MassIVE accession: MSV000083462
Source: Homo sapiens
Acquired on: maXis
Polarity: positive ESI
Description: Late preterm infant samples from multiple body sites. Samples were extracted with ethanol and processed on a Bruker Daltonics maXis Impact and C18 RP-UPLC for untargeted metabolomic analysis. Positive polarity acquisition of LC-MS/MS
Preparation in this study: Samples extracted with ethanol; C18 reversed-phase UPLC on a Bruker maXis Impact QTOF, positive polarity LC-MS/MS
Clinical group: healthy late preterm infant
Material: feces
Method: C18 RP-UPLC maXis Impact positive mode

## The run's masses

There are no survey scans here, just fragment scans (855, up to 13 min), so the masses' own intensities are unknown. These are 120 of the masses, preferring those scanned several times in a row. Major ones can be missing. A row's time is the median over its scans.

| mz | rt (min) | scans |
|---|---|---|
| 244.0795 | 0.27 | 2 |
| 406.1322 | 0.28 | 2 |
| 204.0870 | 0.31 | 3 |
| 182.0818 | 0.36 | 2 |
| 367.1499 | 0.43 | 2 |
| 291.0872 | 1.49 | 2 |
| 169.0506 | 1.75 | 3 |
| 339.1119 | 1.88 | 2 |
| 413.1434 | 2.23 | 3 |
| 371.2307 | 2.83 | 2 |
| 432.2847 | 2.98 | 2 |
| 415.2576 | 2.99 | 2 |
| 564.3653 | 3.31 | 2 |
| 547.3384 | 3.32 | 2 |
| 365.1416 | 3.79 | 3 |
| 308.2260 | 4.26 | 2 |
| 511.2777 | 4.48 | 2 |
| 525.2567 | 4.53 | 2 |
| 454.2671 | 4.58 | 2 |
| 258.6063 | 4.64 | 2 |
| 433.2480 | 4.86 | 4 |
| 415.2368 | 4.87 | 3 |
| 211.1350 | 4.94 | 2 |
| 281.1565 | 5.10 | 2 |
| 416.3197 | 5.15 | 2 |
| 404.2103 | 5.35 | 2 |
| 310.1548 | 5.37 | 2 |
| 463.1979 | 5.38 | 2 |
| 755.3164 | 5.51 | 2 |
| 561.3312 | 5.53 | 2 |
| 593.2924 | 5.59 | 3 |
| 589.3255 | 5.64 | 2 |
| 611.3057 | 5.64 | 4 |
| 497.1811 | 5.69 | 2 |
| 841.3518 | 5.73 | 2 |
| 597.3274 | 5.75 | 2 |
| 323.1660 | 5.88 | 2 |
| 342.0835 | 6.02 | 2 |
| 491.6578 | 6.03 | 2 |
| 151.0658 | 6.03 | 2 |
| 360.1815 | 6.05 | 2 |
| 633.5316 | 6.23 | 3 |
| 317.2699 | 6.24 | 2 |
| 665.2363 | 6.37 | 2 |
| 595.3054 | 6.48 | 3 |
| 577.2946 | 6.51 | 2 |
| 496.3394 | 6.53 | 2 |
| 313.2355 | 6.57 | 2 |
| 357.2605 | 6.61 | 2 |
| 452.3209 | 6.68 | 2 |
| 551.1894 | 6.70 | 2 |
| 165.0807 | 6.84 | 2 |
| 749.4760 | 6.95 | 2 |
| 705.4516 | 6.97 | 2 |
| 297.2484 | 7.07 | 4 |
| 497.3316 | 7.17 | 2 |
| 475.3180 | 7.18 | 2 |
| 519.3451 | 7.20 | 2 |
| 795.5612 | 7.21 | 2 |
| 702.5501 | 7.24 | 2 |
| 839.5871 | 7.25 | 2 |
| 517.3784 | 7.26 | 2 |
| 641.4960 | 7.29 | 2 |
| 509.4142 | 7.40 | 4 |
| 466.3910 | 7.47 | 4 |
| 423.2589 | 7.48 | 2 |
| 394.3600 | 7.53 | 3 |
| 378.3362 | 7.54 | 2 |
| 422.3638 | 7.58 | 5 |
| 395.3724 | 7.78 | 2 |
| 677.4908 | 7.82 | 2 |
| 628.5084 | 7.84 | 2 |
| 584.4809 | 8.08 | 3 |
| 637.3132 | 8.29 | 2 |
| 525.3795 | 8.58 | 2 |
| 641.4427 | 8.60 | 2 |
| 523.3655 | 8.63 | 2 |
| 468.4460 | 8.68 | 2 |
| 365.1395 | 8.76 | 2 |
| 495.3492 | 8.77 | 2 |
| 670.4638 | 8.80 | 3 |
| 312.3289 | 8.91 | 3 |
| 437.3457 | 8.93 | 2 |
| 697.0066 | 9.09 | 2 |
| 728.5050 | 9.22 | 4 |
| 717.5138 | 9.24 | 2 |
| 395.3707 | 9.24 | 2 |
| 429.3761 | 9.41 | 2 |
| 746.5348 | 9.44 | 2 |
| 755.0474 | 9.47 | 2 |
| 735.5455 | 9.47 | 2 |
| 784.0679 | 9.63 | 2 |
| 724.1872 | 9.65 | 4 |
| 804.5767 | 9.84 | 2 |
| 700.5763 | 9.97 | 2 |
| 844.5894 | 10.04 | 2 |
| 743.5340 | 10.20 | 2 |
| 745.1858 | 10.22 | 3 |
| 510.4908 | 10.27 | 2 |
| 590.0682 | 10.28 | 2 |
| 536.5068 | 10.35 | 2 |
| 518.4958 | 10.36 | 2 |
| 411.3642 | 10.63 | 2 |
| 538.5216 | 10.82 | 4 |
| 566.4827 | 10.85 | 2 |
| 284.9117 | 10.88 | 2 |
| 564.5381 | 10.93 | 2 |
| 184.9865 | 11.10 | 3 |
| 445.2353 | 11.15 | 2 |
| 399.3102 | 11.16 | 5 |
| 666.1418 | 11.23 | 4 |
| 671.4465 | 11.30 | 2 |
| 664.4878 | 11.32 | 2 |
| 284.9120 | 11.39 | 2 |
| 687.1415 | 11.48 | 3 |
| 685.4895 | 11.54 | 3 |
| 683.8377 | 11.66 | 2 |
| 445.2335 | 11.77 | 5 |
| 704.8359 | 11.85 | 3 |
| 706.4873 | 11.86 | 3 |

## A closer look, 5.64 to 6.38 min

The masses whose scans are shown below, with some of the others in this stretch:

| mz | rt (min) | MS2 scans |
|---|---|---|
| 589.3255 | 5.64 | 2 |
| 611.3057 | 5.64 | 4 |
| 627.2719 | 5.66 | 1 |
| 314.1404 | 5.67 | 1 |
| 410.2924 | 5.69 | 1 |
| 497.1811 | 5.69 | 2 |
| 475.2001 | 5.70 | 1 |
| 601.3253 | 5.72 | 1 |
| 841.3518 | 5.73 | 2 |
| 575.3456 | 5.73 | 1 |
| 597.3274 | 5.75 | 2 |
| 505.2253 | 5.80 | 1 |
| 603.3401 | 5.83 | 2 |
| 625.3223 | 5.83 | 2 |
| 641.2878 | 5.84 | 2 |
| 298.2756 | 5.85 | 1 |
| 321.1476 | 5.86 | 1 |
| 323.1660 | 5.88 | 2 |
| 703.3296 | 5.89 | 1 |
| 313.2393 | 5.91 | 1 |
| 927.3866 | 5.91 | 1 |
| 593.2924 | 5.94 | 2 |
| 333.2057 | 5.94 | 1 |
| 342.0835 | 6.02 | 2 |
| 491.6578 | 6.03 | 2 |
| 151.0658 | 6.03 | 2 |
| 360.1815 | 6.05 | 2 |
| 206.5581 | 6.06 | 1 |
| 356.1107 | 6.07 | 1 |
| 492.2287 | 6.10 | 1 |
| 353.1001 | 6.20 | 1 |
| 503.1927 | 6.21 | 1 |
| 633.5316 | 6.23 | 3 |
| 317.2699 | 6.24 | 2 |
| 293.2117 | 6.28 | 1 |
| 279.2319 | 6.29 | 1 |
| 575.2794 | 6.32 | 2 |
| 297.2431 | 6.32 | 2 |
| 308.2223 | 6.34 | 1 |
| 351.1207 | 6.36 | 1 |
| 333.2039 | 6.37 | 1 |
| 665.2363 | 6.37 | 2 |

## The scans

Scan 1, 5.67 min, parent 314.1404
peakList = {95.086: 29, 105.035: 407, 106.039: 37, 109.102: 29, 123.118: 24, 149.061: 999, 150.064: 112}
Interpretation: Tentative composition C18H20NO4+. A better scan would help confirm this.
Fragment ions: 149.061 = C9H9O2+ (loss of C9H11NO2); 105.035 = C7H5O+

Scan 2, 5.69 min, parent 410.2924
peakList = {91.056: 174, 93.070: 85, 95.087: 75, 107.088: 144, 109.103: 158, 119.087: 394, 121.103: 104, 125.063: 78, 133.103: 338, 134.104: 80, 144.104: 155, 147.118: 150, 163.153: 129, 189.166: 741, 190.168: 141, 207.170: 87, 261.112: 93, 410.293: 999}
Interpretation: Ion formula C23H40NO5+; adduct and structure open.
Fragment ions: 410.293 = C23H40NO5+ (precursor); 189.166 = C14H21+; 147.118 = C11H15+; 133.103 = C10H13+; 121.103 = C9H13+; 119.087 = C9H11+; 109.103 = C8H13+; 107.088 = C8H11+; 95.087 = C7H11+; 93.070 = C7H9+; 91.056 = C7H7+

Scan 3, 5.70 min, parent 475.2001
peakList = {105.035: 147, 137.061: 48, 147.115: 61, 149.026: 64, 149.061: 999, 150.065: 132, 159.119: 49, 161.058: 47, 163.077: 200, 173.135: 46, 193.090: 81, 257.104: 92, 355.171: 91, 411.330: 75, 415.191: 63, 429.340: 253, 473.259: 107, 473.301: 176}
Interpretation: Tentative composition C25H31O9+.
Structure candidates for C25H30O9 [M+H]+, most likely first: O=C(OCCOCCOCCOCCOCCOC(=O)c1ccccc1)C(=O)c1ccccc1 (0.49); not listed (0.51)
Fragment ions: 257.104 = C12H17O6+; 173.135 = C13H17+; 163.077 = C10H11O2+; 159.119 = C12H15+; 149.061 = C9H9O2+; 149.026 = C8H5O3+; 137.061 = C8H9O2+; 105.035 = C7H5O+

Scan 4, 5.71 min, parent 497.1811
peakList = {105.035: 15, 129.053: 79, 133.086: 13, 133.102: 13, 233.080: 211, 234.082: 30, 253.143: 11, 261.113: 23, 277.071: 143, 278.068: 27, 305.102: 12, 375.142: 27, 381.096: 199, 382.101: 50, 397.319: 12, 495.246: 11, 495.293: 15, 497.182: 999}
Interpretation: Ion C25H30NaO9+, likely [M+Na]+ of C25H30O9; structure open. Likely class: Benzene and substituted derivatives.
Fragment ions: 497.182 = C25H30NaO9+ (precursor); 381.096 = C19H18NaO7+ (loss of C6H12O2); 375.142 = C18H24NaO7+ (loss of C7H6O2); 253.143 = C12H22NaO4+; 133.102 = C10H13+; 133.086 = C6H13O3+; 129.053 = C4H10NaO3+; 105.035 = C7H5O+

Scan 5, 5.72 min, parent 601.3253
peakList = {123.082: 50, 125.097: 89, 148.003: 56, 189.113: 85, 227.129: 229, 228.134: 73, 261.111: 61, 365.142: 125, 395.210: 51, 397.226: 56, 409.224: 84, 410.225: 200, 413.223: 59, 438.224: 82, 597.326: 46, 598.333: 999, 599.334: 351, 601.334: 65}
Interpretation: Ion formula C30H49O12+; adduct and structure open. A better scan would help confirm this. Much of the strong signal is not assigned to this ion.

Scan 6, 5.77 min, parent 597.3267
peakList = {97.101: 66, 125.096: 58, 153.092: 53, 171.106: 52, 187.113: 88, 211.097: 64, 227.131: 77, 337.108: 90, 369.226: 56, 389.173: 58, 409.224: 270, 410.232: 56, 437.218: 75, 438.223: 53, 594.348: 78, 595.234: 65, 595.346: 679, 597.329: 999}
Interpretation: Ion formula C29H50NaO11+; adduct and structure open. A better scan would help confirm this.

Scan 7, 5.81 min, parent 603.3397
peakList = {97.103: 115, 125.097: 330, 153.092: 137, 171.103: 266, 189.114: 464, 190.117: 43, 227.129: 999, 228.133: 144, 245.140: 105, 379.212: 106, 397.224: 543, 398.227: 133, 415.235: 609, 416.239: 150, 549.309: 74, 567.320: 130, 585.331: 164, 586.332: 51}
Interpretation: Tentative composition C30H51O12+.
Fragment ions: 585.331 = C30H49O11+ (loss of H2O); 567.320 = C30H47O10+ (loss of 2 H2O); 549.309 = C30H45O9+ (loss of 3 H2O); 415.235 = C21H35O8+ (loss of C9H16O4); 397.224 = C21H33O7+; 379.212 = C21H31O6+; 245.140 = C12H21O5+; 227.129 = C12H19O4+; 189.114 = C9H17O4+; 171.103 = C9H15O3+; 153.092 = C9H13O2+; 125.097 = C8H13O+; 97.103 = C7H13+

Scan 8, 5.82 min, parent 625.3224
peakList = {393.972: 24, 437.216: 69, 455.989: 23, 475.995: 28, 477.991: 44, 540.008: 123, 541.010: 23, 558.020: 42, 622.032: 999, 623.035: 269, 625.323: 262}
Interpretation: Tentative composition C30H50NaO12+. A better scan would help confirm this. Much of the strong signal is not assigned to this ion.

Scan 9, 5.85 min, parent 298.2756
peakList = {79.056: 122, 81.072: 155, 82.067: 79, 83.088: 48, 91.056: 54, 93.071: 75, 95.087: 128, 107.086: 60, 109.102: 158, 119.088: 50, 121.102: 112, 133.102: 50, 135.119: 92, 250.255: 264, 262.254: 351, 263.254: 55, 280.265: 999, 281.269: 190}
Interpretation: Ion formula C18H36NO2+; adduct and structure open.
Fragment ions: 280.265 = C18H34NO+ (loss of H2O); 262.254 = C18H32N+ (loss of 2 H2O); 250.255 = C17H32N+ (loss of CH4O2); 135.119 = C10H15+; 133.102 = C10H13+; 121.102 = C9H13+; 119.088 = C9H11+; 109.102 = C8H13+ (loss of C10H23NO2); 107.086 = C8H11+; 95.087 = C7H11+; 93.071 = C7H9+; 91.056 = C7H7+; 82.067 = C5H8N+; 81.072 = C6H9+; 79.056 = C6H7+

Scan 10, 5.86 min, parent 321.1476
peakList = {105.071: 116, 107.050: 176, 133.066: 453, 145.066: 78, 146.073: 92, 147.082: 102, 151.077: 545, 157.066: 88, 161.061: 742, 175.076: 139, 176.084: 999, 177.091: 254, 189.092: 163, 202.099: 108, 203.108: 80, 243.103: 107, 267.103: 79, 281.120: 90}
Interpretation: Reads as calcium adduct ion (CaC12H27NO6+).

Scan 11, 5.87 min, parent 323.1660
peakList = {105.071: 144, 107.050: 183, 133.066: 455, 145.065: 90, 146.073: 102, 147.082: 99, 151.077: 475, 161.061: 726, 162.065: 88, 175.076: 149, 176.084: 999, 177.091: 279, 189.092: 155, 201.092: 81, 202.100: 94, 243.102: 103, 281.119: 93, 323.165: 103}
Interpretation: Ion formula C21H23O3+; adduct and structure open. A better scan would help confirm this.
Fragment ions: 323.165 = C21H23O3+ (precursor); 281.119 = C18H17O3+ (loss of C3H6); 243.102 = C15H15O3+ (loss of C6H8); 201.092 = C13H13O2+ (loss of C8H10O); 189.092 = C12H13O2+ (loss of C9H10O); 175.076 = C11H11O2+ (loss of C10H12O); 161.061 = C10H9O2+ (loss of C11H14O); 151.077 = C9H11O2+ (loss of C12H12O); 147.082 = C10H11O+ (loss of C11H12O2); 145.065 = C10H9O+ (loss of C11H14O2); 133.066 = C9H9O+ (loss of C12H14O2); 107.050 = C7H7O+; 105.071 = C8H9+

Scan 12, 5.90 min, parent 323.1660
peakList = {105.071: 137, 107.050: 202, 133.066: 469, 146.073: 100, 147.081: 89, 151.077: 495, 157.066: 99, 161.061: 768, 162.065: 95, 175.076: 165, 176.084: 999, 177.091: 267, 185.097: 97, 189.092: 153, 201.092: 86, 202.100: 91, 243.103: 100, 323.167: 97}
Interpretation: Ion formula C21H23O3+; adduct and structure open. A better scan would help confirm this.
Fragment ions: 323.167 = C21H23O3+ (precursor); 243.103 = C15H15O3+ (loss of C6H8); 201.092 = C13H13O2+ (loss of C8H10O); 189.092 = C12H13O2+ (loss of C9H10O); 185.097 = C13H13O+ (loss of C8H10O2); 177.091 = C11H13O2+ (loss of C10H10O); 175.076 = C11H11O2+ (loss of C10H12O); 161.061 = C10H9O2+ (loss of C11H14O); 157.066 = C11H9O+ (loss of C10H14O2); 151.077 = C9H11O2+ (loss of C12H12O); 147.081 = C10H11O+ (loss of C11H12O2); 133.066 = C9H9O+ (loss of C12H14O2); 107.050 = C7H7O+; 105.071 = C8H9+

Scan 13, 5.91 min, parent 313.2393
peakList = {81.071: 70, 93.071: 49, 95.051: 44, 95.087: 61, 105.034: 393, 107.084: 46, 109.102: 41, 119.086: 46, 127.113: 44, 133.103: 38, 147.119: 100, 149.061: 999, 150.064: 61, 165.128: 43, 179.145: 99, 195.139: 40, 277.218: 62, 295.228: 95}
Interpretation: Ion C18H33O4+, likely [M+H]+ of C18H32O4; structure open.
Fragment ions: 295.228 = C18H31O3+ (loss of H2O); 277.218 = C18H29O2+ (loss of 2 H2O); 179.145 = C12H19O+ (loss of C6H14O3); 165.128 = C11H17O+ (loss of C7H16O3); 149.061 = C9H9O2+; 147.119 = C11H15+; 127.113 = C8H15O+ (loss of C10H18O3); 119.086 = C9H11+; 109.102 = C8H13+; 105.034 = C7H5O+; 95.087 = C7H11+; 95.051 = C6H7O+; 93.071 = C7H9+; 81.071 = C6H9+

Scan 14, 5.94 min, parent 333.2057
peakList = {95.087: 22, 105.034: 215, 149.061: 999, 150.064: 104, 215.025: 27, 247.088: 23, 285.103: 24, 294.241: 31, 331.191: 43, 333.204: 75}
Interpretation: Ion formula C18H30NaO4+; adduct and structure open. This ion alone may not settle the call.
Fragment ions: 333.204 = C18H30NaO4+ (precursor); 149.061 = C9H9O2+; 105.034 = C7H5O+

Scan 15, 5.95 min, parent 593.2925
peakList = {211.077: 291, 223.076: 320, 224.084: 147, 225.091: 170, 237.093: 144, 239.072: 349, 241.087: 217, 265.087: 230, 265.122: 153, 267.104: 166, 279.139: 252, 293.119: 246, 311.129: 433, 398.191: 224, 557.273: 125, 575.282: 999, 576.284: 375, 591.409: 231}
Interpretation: Tentative composition C38H41O6+. A better scan would help confirm this.
Fragment ions: 575.282 = C38H39O5+ (loss of H2O); 557.273 = C38H37O4+ (loss of 2 H2O); 311.129 = C19H19O4+; 293.119 = C19H17O3+; 279.139 = C19H19O2+; 267.104 = C17H15O3+; 265.122 = C18H17O2+; 265.087 = C17H13O3+; 241.087 = C15H13O3+; 239.072 = C15H11O3+; 237.093 = C16H13O2+; 225.091 = C15H13O2+; 223.076 = C15H11O2+; 211.077 = C14H11O2+

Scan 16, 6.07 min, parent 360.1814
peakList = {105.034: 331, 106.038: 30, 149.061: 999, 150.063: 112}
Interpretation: Tentative composition C20H26NO5+.
Fragment ions: 149.061 = C9H9O2+; 105.034 = C7H5O+

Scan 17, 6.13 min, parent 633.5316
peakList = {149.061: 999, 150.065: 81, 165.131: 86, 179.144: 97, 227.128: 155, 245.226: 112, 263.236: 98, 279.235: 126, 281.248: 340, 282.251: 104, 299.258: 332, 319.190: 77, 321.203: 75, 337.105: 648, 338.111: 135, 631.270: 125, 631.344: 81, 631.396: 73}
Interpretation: Tentative composition C36H73O8+. A better scan would help confirm this.
Fragment ions: 299.258 = C18H35O3+; 281.248 = C18H33O2+; 279.235 = C18H31O2+; 263.236 = C18H31O+; 245.226 = C18H29+; 227.128 = C12H19O4+; 179.144 = C12H19O+; 149.061 = C9H9O2+

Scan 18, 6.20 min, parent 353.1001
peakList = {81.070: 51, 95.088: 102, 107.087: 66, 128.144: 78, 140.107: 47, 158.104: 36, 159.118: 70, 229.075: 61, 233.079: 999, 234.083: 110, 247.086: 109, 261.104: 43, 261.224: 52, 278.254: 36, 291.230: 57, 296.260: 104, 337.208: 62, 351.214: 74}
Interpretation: Tentative composition C18H18NaO6+.
Structure candidates for C18H18O6 [M+Na]+, most likely first: O=C(OCCOCCOC(=O)c1ccccc1O)c1ccccc1 (in silico) (0.22); not listed (0.78)
Fragment ions: 233.079 = C11H14NaO4+ (loss of C7H4O2); 159.118 = C12H15+ (loss of C6H3NaO6); 107.087 = C8H11+; 95.088 = C7H11+; 81.070 = C6H9+

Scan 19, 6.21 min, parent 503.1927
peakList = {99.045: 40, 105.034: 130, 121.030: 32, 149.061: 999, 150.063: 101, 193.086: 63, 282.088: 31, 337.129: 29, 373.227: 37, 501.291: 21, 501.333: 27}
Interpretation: Ion C26H31O10+, likely [M+H]+ of C26H30O10; structure open. Likely class: Benzene and substituted derivatives.
Structure candidates for C26H30O10 [M+H]+, most likely first: O=C(CCC(=O)OCCOCCOC(=O)c1ccccc1)OCCOCCOC(=O)c1ccccc1 (in silico) (0.22); not listed (0.78)
Fragment ions: 193.086 = C11H13O3+; 149.061 = C9H9O2+; 105.034 = C7H5O+

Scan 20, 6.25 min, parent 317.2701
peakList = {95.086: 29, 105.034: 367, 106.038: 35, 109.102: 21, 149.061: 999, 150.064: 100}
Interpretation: Ion C18H37O4+, likely [M+H]+ of C18H36O4; structure open.

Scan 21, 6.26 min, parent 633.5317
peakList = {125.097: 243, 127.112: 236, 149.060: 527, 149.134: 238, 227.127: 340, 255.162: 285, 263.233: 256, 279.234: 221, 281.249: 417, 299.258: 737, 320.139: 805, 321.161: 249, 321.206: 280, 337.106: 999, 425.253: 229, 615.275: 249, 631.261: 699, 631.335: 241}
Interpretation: Tentative composition C36H73O8+. A better scan would help confirm this.

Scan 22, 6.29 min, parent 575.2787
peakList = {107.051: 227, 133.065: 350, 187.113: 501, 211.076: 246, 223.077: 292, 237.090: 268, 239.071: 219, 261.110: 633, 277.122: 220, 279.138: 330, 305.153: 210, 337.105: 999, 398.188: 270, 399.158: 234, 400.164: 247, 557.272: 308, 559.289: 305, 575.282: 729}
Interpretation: Ion C38H39O5+, likely [M+H]+ of C38H38O5; structure open. A better scan would help confirm this.
Fragment ions: 575.282 = C38H39O5+ (precursor); 557.272 = C38H37O4+ (loss of H2O); 399.158 = C26H23O4+ (loss of C12H16O); 305.153 = C21H21O2+; 279.138 = C19H19O2+; 277.122 = C19H17O2+; 239.071 = C15H11O3+; 237.090 = C16H13O2+; 223.077 = C15H11O2+; 211.076 = C14H11O2+; 187.113 = C13H15O+; 133.065 = C9H9O+; 107.051 = C7H7O+

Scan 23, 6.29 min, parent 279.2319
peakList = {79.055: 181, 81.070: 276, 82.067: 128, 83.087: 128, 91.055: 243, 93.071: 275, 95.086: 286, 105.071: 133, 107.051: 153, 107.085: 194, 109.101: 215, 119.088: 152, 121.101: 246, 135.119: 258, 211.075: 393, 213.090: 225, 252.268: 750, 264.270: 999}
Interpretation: Ion formula C18H31O2+; adduct and structure open. Much of the strong signal is not assigned to this ion.

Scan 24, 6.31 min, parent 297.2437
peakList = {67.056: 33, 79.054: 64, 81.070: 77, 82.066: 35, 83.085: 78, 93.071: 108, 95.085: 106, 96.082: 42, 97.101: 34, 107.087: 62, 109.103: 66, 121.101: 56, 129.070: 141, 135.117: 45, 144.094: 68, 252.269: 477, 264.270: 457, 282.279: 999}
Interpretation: Tentative composition C18H33O3+. Much of the strong signal is not assigned to this ion.

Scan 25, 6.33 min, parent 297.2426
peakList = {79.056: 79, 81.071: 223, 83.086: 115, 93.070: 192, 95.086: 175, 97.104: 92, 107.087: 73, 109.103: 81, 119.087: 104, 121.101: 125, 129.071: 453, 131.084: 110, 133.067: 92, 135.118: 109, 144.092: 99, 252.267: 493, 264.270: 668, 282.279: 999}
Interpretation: Tentative composition C18H33O3+. Much of the strong signal is not assigned to this ion.

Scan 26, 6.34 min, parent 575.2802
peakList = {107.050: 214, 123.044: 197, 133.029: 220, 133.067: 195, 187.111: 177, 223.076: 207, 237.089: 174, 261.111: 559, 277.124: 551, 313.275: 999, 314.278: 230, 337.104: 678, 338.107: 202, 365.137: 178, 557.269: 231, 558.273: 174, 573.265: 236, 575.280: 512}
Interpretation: Tentative composition C38H39O5+. A better scan would help confirm this.

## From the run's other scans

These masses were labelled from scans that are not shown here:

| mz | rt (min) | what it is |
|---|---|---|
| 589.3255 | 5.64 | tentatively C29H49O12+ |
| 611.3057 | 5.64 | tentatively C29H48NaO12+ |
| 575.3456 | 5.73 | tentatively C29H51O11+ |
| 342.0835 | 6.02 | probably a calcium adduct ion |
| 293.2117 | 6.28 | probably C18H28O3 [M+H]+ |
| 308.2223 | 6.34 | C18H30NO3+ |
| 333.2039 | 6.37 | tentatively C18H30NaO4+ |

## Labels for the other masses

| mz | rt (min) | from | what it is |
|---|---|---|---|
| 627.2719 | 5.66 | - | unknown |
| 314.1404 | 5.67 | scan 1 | tentatively C18H20NO4+ |
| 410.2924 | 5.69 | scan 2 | C23H40NO5+ |
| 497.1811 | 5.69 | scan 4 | probably C25H30O9 [M+Na]+ |
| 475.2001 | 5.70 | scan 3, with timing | probably [M+H]+ of the molecule that gives 497.1811 (C25H30O9) |
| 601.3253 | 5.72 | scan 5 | probably C30H49O12+ (the spectrum may be mixed) |
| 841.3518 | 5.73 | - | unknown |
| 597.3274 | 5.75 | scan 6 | probably C29H50NaO11+ |
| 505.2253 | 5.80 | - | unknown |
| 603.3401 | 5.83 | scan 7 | tentatively C30H51O12+ |
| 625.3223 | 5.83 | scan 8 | tentatively C30H50NaO12+ (the spectrum may be mixed) |
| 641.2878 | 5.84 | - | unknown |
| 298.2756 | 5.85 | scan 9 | C18H36NO2+ |
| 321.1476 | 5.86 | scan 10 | probably a calcium adduct ion |
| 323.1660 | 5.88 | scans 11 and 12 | probably C21H23O3+ |
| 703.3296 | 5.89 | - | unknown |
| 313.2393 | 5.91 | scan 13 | probably C18H32O4 [M+H]+ |
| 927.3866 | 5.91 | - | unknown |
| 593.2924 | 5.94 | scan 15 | tentatively C38H41O6+ |
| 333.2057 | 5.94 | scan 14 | probably C18H30NaO4+ |
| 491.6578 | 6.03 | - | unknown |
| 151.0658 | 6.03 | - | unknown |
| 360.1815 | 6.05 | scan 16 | tentatively C20H26NO5+ |
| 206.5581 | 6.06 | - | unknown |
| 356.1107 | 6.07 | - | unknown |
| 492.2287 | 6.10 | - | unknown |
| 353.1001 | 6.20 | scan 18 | tentatively C18H18NaO6+ |
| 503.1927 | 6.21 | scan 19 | probably C26H30O10 [M+H]+ |
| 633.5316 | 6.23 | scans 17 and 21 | tentatively C36H73O8+ |
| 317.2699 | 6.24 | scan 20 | probably C18H36O4 [M+H]+ |
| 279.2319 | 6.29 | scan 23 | probably C18H31O2+ (the spectrum may be mixed) |
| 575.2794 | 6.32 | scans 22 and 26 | probably C38H38O5 [M+H]+ |
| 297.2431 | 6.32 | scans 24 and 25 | tentatively C18H33O3+ (the spectrum may be mixed) |
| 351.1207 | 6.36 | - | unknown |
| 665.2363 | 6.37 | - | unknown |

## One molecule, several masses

- At 5.69 min, 2 masses probably come from one molecule, C25H30O9: 497.1811 [M+Na]+ and 475.2001 [M+H]+.